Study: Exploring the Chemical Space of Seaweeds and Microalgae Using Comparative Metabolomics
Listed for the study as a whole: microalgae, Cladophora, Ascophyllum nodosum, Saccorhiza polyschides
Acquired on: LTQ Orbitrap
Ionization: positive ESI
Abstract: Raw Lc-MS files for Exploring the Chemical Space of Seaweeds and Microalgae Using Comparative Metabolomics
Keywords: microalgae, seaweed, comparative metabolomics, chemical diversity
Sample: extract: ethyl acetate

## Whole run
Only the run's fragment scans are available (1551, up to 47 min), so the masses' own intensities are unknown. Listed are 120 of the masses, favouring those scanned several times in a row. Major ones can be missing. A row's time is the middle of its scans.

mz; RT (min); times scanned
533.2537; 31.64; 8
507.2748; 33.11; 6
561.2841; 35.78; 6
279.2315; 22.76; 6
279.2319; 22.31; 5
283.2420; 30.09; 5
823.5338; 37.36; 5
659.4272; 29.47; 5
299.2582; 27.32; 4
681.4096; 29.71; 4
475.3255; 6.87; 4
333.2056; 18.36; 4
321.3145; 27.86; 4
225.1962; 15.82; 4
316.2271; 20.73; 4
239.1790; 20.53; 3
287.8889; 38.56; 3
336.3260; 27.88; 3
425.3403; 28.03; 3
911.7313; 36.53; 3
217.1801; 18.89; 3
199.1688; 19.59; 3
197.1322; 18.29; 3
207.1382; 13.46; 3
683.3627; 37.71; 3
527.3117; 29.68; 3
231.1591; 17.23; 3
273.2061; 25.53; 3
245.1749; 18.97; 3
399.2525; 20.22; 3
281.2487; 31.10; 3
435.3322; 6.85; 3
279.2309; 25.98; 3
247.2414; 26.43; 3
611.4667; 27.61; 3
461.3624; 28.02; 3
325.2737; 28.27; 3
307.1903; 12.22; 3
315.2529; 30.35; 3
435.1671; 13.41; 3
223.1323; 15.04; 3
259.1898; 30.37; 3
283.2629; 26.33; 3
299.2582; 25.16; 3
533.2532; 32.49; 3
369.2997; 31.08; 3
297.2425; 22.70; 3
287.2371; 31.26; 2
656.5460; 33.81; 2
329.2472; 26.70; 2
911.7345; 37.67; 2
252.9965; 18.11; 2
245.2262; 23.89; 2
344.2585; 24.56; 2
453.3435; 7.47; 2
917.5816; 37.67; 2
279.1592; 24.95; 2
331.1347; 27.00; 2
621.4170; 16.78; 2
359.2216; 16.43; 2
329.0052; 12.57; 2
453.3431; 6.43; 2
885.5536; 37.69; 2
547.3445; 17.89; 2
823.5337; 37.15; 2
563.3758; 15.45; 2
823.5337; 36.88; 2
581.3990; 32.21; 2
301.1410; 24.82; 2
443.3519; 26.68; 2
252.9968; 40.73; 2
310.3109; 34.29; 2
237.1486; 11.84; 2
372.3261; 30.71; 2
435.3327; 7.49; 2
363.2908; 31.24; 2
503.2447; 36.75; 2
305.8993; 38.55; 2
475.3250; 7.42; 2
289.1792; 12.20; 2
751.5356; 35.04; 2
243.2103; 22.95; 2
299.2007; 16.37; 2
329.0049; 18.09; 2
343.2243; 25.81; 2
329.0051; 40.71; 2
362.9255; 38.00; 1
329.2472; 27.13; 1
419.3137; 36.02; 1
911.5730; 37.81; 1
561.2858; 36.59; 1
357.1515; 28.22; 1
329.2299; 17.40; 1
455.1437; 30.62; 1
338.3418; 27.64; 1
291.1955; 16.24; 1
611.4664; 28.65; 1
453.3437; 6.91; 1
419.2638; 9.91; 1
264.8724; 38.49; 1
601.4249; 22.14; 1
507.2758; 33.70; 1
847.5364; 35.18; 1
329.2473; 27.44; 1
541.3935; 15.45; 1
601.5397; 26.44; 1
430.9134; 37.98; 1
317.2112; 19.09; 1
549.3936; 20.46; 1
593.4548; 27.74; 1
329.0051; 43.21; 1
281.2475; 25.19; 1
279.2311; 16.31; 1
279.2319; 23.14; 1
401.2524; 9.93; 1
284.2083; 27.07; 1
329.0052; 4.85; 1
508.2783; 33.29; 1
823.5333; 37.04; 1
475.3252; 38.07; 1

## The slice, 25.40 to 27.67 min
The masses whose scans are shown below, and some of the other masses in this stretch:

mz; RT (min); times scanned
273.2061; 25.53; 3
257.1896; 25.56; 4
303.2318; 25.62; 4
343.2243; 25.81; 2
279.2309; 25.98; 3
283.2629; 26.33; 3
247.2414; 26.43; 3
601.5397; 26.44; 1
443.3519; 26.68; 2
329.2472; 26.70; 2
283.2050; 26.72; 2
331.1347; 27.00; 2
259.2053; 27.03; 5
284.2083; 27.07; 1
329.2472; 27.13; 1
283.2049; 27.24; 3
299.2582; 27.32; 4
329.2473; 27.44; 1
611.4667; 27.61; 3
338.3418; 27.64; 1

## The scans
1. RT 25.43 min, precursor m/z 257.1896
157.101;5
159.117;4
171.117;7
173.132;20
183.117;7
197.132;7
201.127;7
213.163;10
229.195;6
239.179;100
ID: Best ion formula, uncertain: C18H25O+. Confidence 0.78.
Annotated peaks: m/z 239.179 C18H23+; m/z 229.195 C17H25+; m/z 213.163 C16H21+; m/z 201.127 C14H17O+; m/z 197.132 C15H17+; m/z 183.117 C14H15+; m/z 173.132 C13H17+; m/z 171.117 C13H15+; m/z 157.101 C12H13+

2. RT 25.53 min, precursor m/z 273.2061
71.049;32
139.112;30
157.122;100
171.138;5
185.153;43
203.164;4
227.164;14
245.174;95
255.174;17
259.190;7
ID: Ion C15H29O4+, likely [M+H]+ of C15H28O4; structure open. Confidence 0.99.
Annotated peaks: m/z 259.190 C14H27O4+; m/z 245.174 C13H25O4+; m/z 227.164 C13H23O3+; m/z 185.153 C11H21O2+; m/z 171.138 C10H19O2+; m/z 157.122 C9H17O2+; m/z 139.112 C9H15O+; m/z 71.049 C4H7O+

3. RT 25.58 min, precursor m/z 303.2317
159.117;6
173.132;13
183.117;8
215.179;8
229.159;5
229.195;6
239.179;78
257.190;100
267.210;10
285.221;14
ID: The ion is C20H31O2+. Confidence 1.00.
Annotated peaks: m/z 285.221 C20H29O+; m/z 267.210 C20H27+; m/z 257.190 C18H25O+; m/z 239.179 C18H23+; m/z 229.195 C17H25+; m/z 229.159 C16H21O+; m/z 215.179 C16H23+; m/z 173.132 C13H17+; m/z 159.117 C12H15+

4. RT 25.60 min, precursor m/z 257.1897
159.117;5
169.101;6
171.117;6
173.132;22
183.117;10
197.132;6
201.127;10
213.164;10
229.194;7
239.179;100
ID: Best ion formula, uncertain: C18H25O+. Confidence 0.78.
Annotated peaks: m/z 239.179 C18H23+; m/z 229.194 C17H25+; m/z 213.164 C16H21+; m/z 201.127 C14H17O+; m/z 197.132 C15H17+; m/z 183.117 C14H15+; m/z 173.132 C13H17+; m/z 171.117 C13H15+; m/z 169.101 C13H13+; m/z 159.117 C12H15+

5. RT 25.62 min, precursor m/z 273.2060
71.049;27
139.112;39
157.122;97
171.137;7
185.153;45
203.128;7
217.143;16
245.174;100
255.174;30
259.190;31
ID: Ion C15H29O4+, likely [M+H]+ of C15H28O4; structure open. Confidence 0.98. Class: Fatty Acyls.
Annotated peaks: m/z 259.190 C14H27O4+; m/z 245.174 C13H25O4+; m/z 217.143 C11H21O4+; m/z 203.128 C10H19O4+; m/z 185.153 C11H21O2+; m/z 171.137 C10H19O2+; m/z 157.122 C9H17O2+; m/z 139.112 C9H15O+; m/z 71.049 C4H7O+

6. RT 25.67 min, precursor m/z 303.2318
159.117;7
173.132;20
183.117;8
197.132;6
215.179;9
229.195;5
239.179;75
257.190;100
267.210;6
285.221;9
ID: The ion is C20H31O2+. Confidence 1.00.
Annotated peaks: m/z 285.221 C20H29O+; m/z 267.210 C20H27+; m/z 257.190 C18H25O+; m/z 239.179 C18H23+; m/z 229.195 C17H25+; m/z 215.179 C16H23+; m/z 173.132 C13H17+; m/z 159.117 C12H15+

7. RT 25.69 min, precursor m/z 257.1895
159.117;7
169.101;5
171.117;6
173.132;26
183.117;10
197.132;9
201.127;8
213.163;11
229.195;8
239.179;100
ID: Best ion formula, uncertain: C18H25O+. Confidence 0.78.
Annotated peaks: m/z 239.179 C18H23+; m/z 229.195 C17H25+; m/z 213.163 C16H21+; m/z 201.127 C14H17O+; m/z 197.132 C15H17+; m/z 183.117 C14H15+; m/z 173.132 C13H17+; m/z 171.117 C13H15+; m/z 169.101 C13H13+; m/z 159.117 C12H15+

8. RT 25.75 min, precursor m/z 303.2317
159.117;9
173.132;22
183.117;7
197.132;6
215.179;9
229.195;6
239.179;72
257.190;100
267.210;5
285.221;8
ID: The ion is C20H31O2+. Confidence 1.00.
Annotated peaks: m/z 285.221 C20H29O+; m/z 267.210 C20H27+; m/z 257.190 C18H25O+; m/z 239.179 C18H23+; m/z 229.195 C17H25+; m/z 215.179 C16H23+; m/z 173.132 C13H17+; m/z 159.117 C12H15+

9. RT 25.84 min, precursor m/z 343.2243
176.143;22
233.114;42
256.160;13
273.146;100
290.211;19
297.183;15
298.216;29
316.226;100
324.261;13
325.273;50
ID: Mass differences fit C2H6O to 297.183.

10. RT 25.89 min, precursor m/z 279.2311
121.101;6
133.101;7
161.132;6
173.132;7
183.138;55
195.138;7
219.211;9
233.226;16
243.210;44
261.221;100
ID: Best ion formula, uncertain: C18H31O2+. Confidence 0.80.
Annotated peaks: m/z 261.221 C18H29O+; m/z 243.210 C18H27+; m/z 233.226 C17H29+; m/z 219.211 C16H27+; m/z 195.138 C12H19O2+; m/z 183.138 C11H19O2+; m/z 161.132 C12H17+; m/z 133.101 C10H13+; m/z 121.101 C9H13+

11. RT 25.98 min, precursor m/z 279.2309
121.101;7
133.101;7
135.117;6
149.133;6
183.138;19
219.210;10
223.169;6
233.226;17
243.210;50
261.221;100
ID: Best ion formula, uncertain: C18H31O2+. Confidence 0.80.
Annotated peaks: m/z 261.221 C18H29O+; m/z 243.210 C18H27+; m/z 233.226 C17H29+; m/z 223.169 C14H23O2+; m/z 219.210 C16H27+; m/z 183.138 C11H19O2+; m/z 149.133 C11H17+; m/z 135.117 C10H15+; m/z 133.101 C10H13+; m/z 121.101 C9H13+

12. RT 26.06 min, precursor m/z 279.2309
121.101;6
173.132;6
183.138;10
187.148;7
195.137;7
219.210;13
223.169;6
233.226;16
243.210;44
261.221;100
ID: Best ion formula, uncertain: C18H31O2+. Confidence 0.80.
Annotated peaks: m/z 261.221 C18H29O+; m/z 243.210 C18H27+; m/z 233.226 C17H29+; m/z 223.169 C14H23O2+; m/z 219.210 C16H27+; m/z 195.137 C12H19O2+; m/z 183.138 C11H19O2+; m/z 121.101 C9H13+

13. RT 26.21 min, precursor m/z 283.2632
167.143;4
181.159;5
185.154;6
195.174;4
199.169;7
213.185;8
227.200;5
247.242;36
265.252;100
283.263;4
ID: The ion is C18H35O2+. Confidence 1.00.
Annotated peaks: m/z 283.263 precursor; m/z 265.252 C18H33O+; m/z 247.242 C18H31+; m/z 227.200 C14H27O2+; m/z 213.185 C13H25O2+; m/z 199.169 C12H23O2+; m/z 195.174 C13H23O+; m/z 185.154 C11H21O2+; m/z 181.159 C12H21O+; m/z 167.143 C11H19O+

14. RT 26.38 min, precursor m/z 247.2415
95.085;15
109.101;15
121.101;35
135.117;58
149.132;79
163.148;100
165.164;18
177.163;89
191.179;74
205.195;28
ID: The ion is C18H31+. Confidence 1.00.
Annotated peaks: m/z 205.195 C15H25+; m/z 191.179 C14H23+; m/z 177.163 C13H21+; m/z 165.164 C12H21+; m/z 163.148 C12H19+; m/z 149.132 C11H17+; m/z 135.117 C10H15+; m/z 121.101 C9H13+; m/z 109.101 C8H13+; m/z 95.085 C7H11+

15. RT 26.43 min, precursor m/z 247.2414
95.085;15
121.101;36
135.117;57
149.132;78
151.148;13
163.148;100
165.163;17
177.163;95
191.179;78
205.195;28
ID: The ion is C18H31+. Confidence 1.00.
Annotated peaks: m/z 205.195 C15H25+; m/z 191.179 C14H23+; m/z 177.163 C13H21+; m/z 165.163 C12H21+; m/z 163.148 C12H19+; m/z 151.148 C11H19+; m/z 149.132 C11H17+; m/z 135.117 C10H15+; m/z 121.101 C9H13+; m/z 95.085 C7H11+

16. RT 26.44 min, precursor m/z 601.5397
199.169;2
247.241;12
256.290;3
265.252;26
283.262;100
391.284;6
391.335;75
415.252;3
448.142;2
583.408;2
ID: Best ion formula, uncertain: C36H73O6+. Confidence 0.66.
Annotated peaks: m/z 283.262 C18H35O2+; m/z 265.252 C18H33O+; m/z 247.241 C18H31+

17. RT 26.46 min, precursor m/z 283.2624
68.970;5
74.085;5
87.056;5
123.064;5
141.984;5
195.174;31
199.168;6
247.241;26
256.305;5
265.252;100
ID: Best ion formula, uncertain: C18H35O2+. A better scan would help confirm this. Confidence 0.66.
Annotated peaks: m/z 265.252 C18H33O+; m/z 247.241 C18H31+; m/z 195.174 C13H23O+

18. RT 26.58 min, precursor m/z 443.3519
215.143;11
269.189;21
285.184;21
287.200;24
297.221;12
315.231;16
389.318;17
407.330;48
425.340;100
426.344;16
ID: Ion C29H47O3+, likely [M+H]+ of C29H46O3; structure open. Confidence 0.84.
Annotated peaks: m/z 425.340 C29H45O2+; m/z 407.330 C29H43O+; m/z 297.221 C21H29O+; m/z 287.200 C19H27O2+; m/z 285.184 C19H25O2+; m/z 269.189 C19H25O+; m/z 215.143 C15H19O+

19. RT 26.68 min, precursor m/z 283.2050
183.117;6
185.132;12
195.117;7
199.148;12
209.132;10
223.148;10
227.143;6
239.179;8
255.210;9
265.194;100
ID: Best ion formula, uncertain: C20H27O+. Confidence 0.80.
Annotated peaks: m/z 265.194 C20H25+; m/z 255.210 C19H27+; m/z 239.179 C18H23+; m/z 227.143 C16H19O+; m/z 223.148 C17H19+; m/z 209.132 C16H17+; m/z 199.148 C15H19+; m/z 195.117 C15H15+; m/z 185.132 C14H17+; m/z 183.117 C14H15+

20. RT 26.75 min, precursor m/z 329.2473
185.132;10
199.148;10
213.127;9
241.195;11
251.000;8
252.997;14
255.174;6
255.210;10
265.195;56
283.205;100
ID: The ion is C22H33O2+. Confidence 0.95.
Annotated peaks: m/z 283.205 C20H27O+; m/z 265.195 C20H25+; m/z 255.210 C19H27+; m/z 255.174 C18H23O+; m/z 241.195 C18H25+; m/z 213.127 C15H17O+; m/z 199.148 C15H19+; m/z 185.132 C14H17+

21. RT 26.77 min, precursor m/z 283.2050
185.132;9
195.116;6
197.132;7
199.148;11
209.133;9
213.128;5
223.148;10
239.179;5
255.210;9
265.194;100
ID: Best ion formula, uncertain: C20H27O+. Confidence 0.80.
Annotated peaks: m/z 265.194 C20H25+; m/z 255.210 C19H27+; m/z 239.179 C18H23+; m/z 223.148 C17H19+; m/z 213.128 C15H17O+; m/z 209.133 C16H17+; m/z 199.148 C15H19+; m/z 197.132 C15H17+; m/z 195.116 C15H15+; m/z 185.132 C14H17+

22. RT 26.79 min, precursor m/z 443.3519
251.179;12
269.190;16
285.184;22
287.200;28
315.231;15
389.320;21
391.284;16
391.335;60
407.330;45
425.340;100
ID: The ion is C29H47O3+. Confidence 0.97.
Annotated peaks: m/z 425.340 C29H45O2+; m/z 407.330 C29H43O+; m/z 389.320 C29H41+; m/z 315.231 C21H31O2+; m/z 287.200 C19H27O2+; m/z 285.184 C19H25O2+; m/z 269.190 C19H25O+

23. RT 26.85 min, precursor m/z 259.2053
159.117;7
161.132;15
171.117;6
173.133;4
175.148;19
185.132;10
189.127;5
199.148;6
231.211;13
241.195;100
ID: The ion is C18H27O+. Confidence 0.99.
Annotated peaks: m/z 241.195 C18H25+; m/z 231.211 C17H27+; m/z 199.148 C15H19+; m/z 189.127 C13H17O+; m/z 185.132 C14H17+; m/z 175.148 C13H19+; m/z 173.133 C13H17+; m/z 171.117 C13H15+; m/z 161.132 C12H17+; m/z 159.117 C12H15+

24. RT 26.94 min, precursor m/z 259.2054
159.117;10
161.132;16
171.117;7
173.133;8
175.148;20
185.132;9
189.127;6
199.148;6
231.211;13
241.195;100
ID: The ion is C18H27O+. Confidence 0.99.
Annotated peaks: m/z 241.195 C18H25+; m/z 231.211 C17H27+; m/z 199.148 C15H19+; m/z 189.127 C13H17O+; m/z 185.132 C14H17+; m/z 175.148 C13H19+; m/z 173.133 C13H17+; m/z 171.117 C13H15+; m/z 161.132 C12H17+; m/z 159.117 C12H15+

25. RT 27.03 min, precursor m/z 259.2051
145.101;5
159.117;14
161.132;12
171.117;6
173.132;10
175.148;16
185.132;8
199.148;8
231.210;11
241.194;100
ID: The ion is C18H27O+. Confidence 0.99.
Annotated peaks: m/z 241.194 C18H25+; m/z 231.210 C17H27+; m/z 199.148 C15H19+; m/z 185.132 C14H17+; m/z 175.148 C13H19+; m/z 173.132 C13H17+; m/z 171.117 C13H15+; m/z 161.132 C12H17+; m/z 159.117 C12H15+; m/z 145.101 C11H13+

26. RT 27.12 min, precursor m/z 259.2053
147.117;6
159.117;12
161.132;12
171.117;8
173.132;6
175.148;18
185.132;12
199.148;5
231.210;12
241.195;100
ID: The ion is C18H27O+. Confidence 0.99.
Annotated peaks: m/z 241.195 C18H25+; m/z 231.210 C17H27+; m/z 199.148 C15H19+; m/z 185.132 C14H17+; m/z 175.148 C13H19+; m/z 173.132 C13H17+; m/z 171.117 C13H15+; m/z 161.132 C12H17+; m/z 159.117 C12H15+; m/z 147.117 C11H15+

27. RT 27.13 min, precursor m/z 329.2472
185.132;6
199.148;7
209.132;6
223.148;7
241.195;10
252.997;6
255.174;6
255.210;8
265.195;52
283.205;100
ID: The ion is C22H33O2+. Confidence 0.95.
Annotated peaks: m/z 283.205 C20H27O+; m/z 265.195 C20H25+; m/z 255.210 C19H27+; m/z 255.174 C18H23O+; m/z 241.195 C18H25+; m/z 199.148 C15H19+; m/z 185.132 C14H17+

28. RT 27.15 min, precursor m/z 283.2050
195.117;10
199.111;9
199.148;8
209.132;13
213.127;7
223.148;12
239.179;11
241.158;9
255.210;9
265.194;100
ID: Best ion formula, uncertain: C20H27O+. Confidence 0.80.
Annotated peaks: m/z 265.194 C20H25+; m/z 255.210 C19H27+; m/z 241.158 C17H21O+; m/z 239.179 C18H23+; m/z 223.148 C17H19+; m/z 213.127 C15H17O+; m/z 209.132 C16H17+; m/z 199.148 C15H19+; m/z 199.111 C14H15O+; m/z 195.117 C15H15+

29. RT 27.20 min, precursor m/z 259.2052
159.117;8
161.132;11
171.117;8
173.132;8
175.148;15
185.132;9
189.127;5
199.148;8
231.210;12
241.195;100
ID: The ion is C18H27O+. Confidence 0.99.
Annotated peaks: m/z 241.195 C18H25+; m/z 231.210 C17H27+; m/z 199.148 C15H19+; m/z 189.127 C13H17O+; m/z 185.132 C14H17+; m/z 175.148 C13H19+; m/z 173.132 C13H17+; m/z 171.117 C13H15+; m/z 161.132 C12H17+; m/z 159.117 C12H15+

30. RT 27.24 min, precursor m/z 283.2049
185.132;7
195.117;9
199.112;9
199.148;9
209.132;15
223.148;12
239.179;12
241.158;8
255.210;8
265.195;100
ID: Best ion formula, uncertain: C20H27O+. Confidence 0.80.
Annotated peaks: m/z 265.195 C20H25+; m/z 255.210 C19H27+; m/z 241.158 C17H21O+; m/z 239.179 C18H23+; m/z 223.148 C17H19+; m/z 209.132 C16H17+; m/z 199.148 C15H19+; m/z 199.112 C14H15O+; m/z 195.117 C15H15+; m/z 185.132 C14H17+

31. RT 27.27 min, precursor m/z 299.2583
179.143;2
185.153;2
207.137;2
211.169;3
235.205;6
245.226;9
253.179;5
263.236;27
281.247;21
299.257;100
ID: Best ion formula, uncertain: C18H35O3+. Confidence 0.80.
Annotated peaks: m/z 299.257 precursor; m/z 281.247 C18H33O2+; m/z 263.236 C18H31O+; m/z 245.226 C18H29+; m/z 235.205 C16H27O+; m/z 211.169 C13H23O2+; m/z 185.153 C11H21O2+

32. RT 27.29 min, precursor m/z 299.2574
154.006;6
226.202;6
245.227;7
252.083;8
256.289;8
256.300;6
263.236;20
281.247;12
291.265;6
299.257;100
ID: Best ion formula, uncertain: C18H35O3+. A better scan would help confirm this.

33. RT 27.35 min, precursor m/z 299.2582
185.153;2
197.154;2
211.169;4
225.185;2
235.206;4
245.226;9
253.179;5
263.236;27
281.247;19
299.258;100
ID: Best ion formula, uncertain: C18H35O3+. Confidence 0.80.
Annotated peaks: m/z 299.258 precursor; m/z 281.247 C18H33O2+; m/z 263.236 C18H31O+; m/z 245.226 C18H29+; m/z 235.206 C16H27O+; m/z 225.185 C14H25O2+; m/z 211.169 C13H23O2+; m/z 197.154 C12H21O2+; m/z 185.153 C11H21O2+

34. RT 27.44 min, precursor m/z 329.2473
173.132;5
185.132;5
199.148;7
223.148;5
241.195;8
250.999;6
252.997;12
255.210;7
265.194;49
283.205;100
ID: The ion is C22H33O2+. Confidence 0.95.
Annotated peaks: m/z 283.205 C20H27O+; m/z 265.194 C20H25+; m/z 255.210 C19H27+; m/z 241.195 C18H25+; m/z 199.148 C15H19+; m/z 185.132 C14H17+; m/z 173.132 C13H17+

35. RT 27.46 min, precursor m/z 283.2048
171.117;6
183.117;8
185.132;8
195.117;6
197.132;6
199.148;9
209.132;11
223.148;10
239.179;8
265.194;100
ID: Best ion formula, uncertain: C20H27O+. Confidence 0.80.
Annotated peaks: m/z 265.194 C20H25+; m/z 239.179 C18H23+; m/z 223.148 C17H19+; m/z 209.132 C16H17+; m/z 199.148 C15H19+; m/z 197.132 C15H17+; m/z 195.117 C15H15+; m/z 185.132 C14H17+; m/z 183.117 C14H15+; m/z 171.117 C13H15+

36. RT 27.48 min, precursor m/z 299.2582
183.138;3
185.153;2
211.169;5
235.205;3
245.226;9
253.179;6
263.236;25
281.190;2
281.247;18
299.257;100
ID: Best ion formula, uncertain: C18H35O3+. Confidence 0.80.
Annotated peaks: m/z 299.257 precursor; m/z 281.247 C18H33O2+; m/z 263.236 C18H31O+; m/z 245.226 C18H29+; m/z 235.205 C16H27O+; m/z 211.169 C13H23O2+; m/z 185.153 C11H21O2+; m/z 183.138 C11H19O2+

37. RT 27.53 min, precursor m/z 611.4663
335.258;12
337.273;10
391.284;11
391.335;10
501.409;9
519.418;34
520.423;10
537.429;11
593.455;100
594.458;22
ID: Best ion formula, uncertain: C39H63O5+.

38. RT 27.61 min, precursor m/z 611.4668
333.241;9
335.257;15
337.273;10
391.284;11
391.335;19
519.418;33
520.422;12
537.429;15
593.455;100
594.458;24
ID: Best ion formula, uncertain: C39H63O5+. Confidence 0.65.
Annotated peaks: m/z 593.455 C39H61O4+; m/z 537.429 C36H57O3+; m/z 519.418 C36H55O2+; m/z 391.335 C29H43+; m/z 391.284 C24H39O4+; m/z 337.273 C21H37O3+; m/z 335.257 C21H35O3+

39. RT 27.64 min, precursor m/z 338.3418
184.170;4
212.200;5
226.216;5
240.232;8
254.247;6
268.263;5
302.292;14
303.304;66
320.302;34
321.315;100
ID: The ion is C22H44NO+. Confidence 1.00.
Annotated peaks: m/z 321.315 C22H41O+; m/z 303.304 C22H39+; m/z 268.263 C17H34NO+; m/z 254.247 C16H32NO+; m/z 240.232 C15H30NO+; m/z 226.216 C14H28NO+; m/z 212.200 C13H26NO+; m/z 184.170 C11H22NO+

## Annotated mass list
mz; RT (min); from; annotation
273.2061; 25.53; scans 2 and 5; probably C15H28O4 [M+H]+
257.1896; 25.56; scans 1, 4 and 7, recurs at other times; tentatively C18H25O+ (perhaps background, or a peak's tail)
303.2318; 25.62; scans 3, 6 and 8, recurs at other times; C20H31O2+ (perhaps background, or a peak's tail)
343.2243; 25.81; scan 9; not assigned
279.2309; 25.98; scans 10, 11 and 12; tentatively C18H31O2+
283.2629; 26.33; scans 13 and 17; C18H35O2+
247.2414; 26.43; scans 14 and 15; C18H31+
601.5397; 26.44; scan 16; tentatively C36H73O6+
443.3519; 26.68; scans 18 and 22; probably C29H46O3 [M+H]+
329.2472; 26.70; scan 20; C22H33O2+
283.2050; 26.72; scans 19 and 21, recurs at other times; tentatively C20H27O+ (perhaps background, or a peak's tail)
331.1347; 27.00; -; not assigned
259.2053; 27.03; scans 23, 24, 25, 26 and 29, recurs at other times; C18H27O+ (perhaps background, or a peak's tail)
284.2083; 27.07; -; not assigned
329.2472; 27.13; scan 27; C22H33O2+
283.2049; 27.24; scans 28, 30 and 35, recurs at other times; tentatively C20H27O+ (perhaps background, or a peak's tail)
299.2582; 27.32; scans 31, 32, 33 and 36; tentatively C18H35O3+
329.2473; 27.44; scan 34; C22H33O2+
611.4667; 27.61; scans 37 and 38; tentatively C39H63O5+
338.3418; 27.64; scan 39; C22H44NO+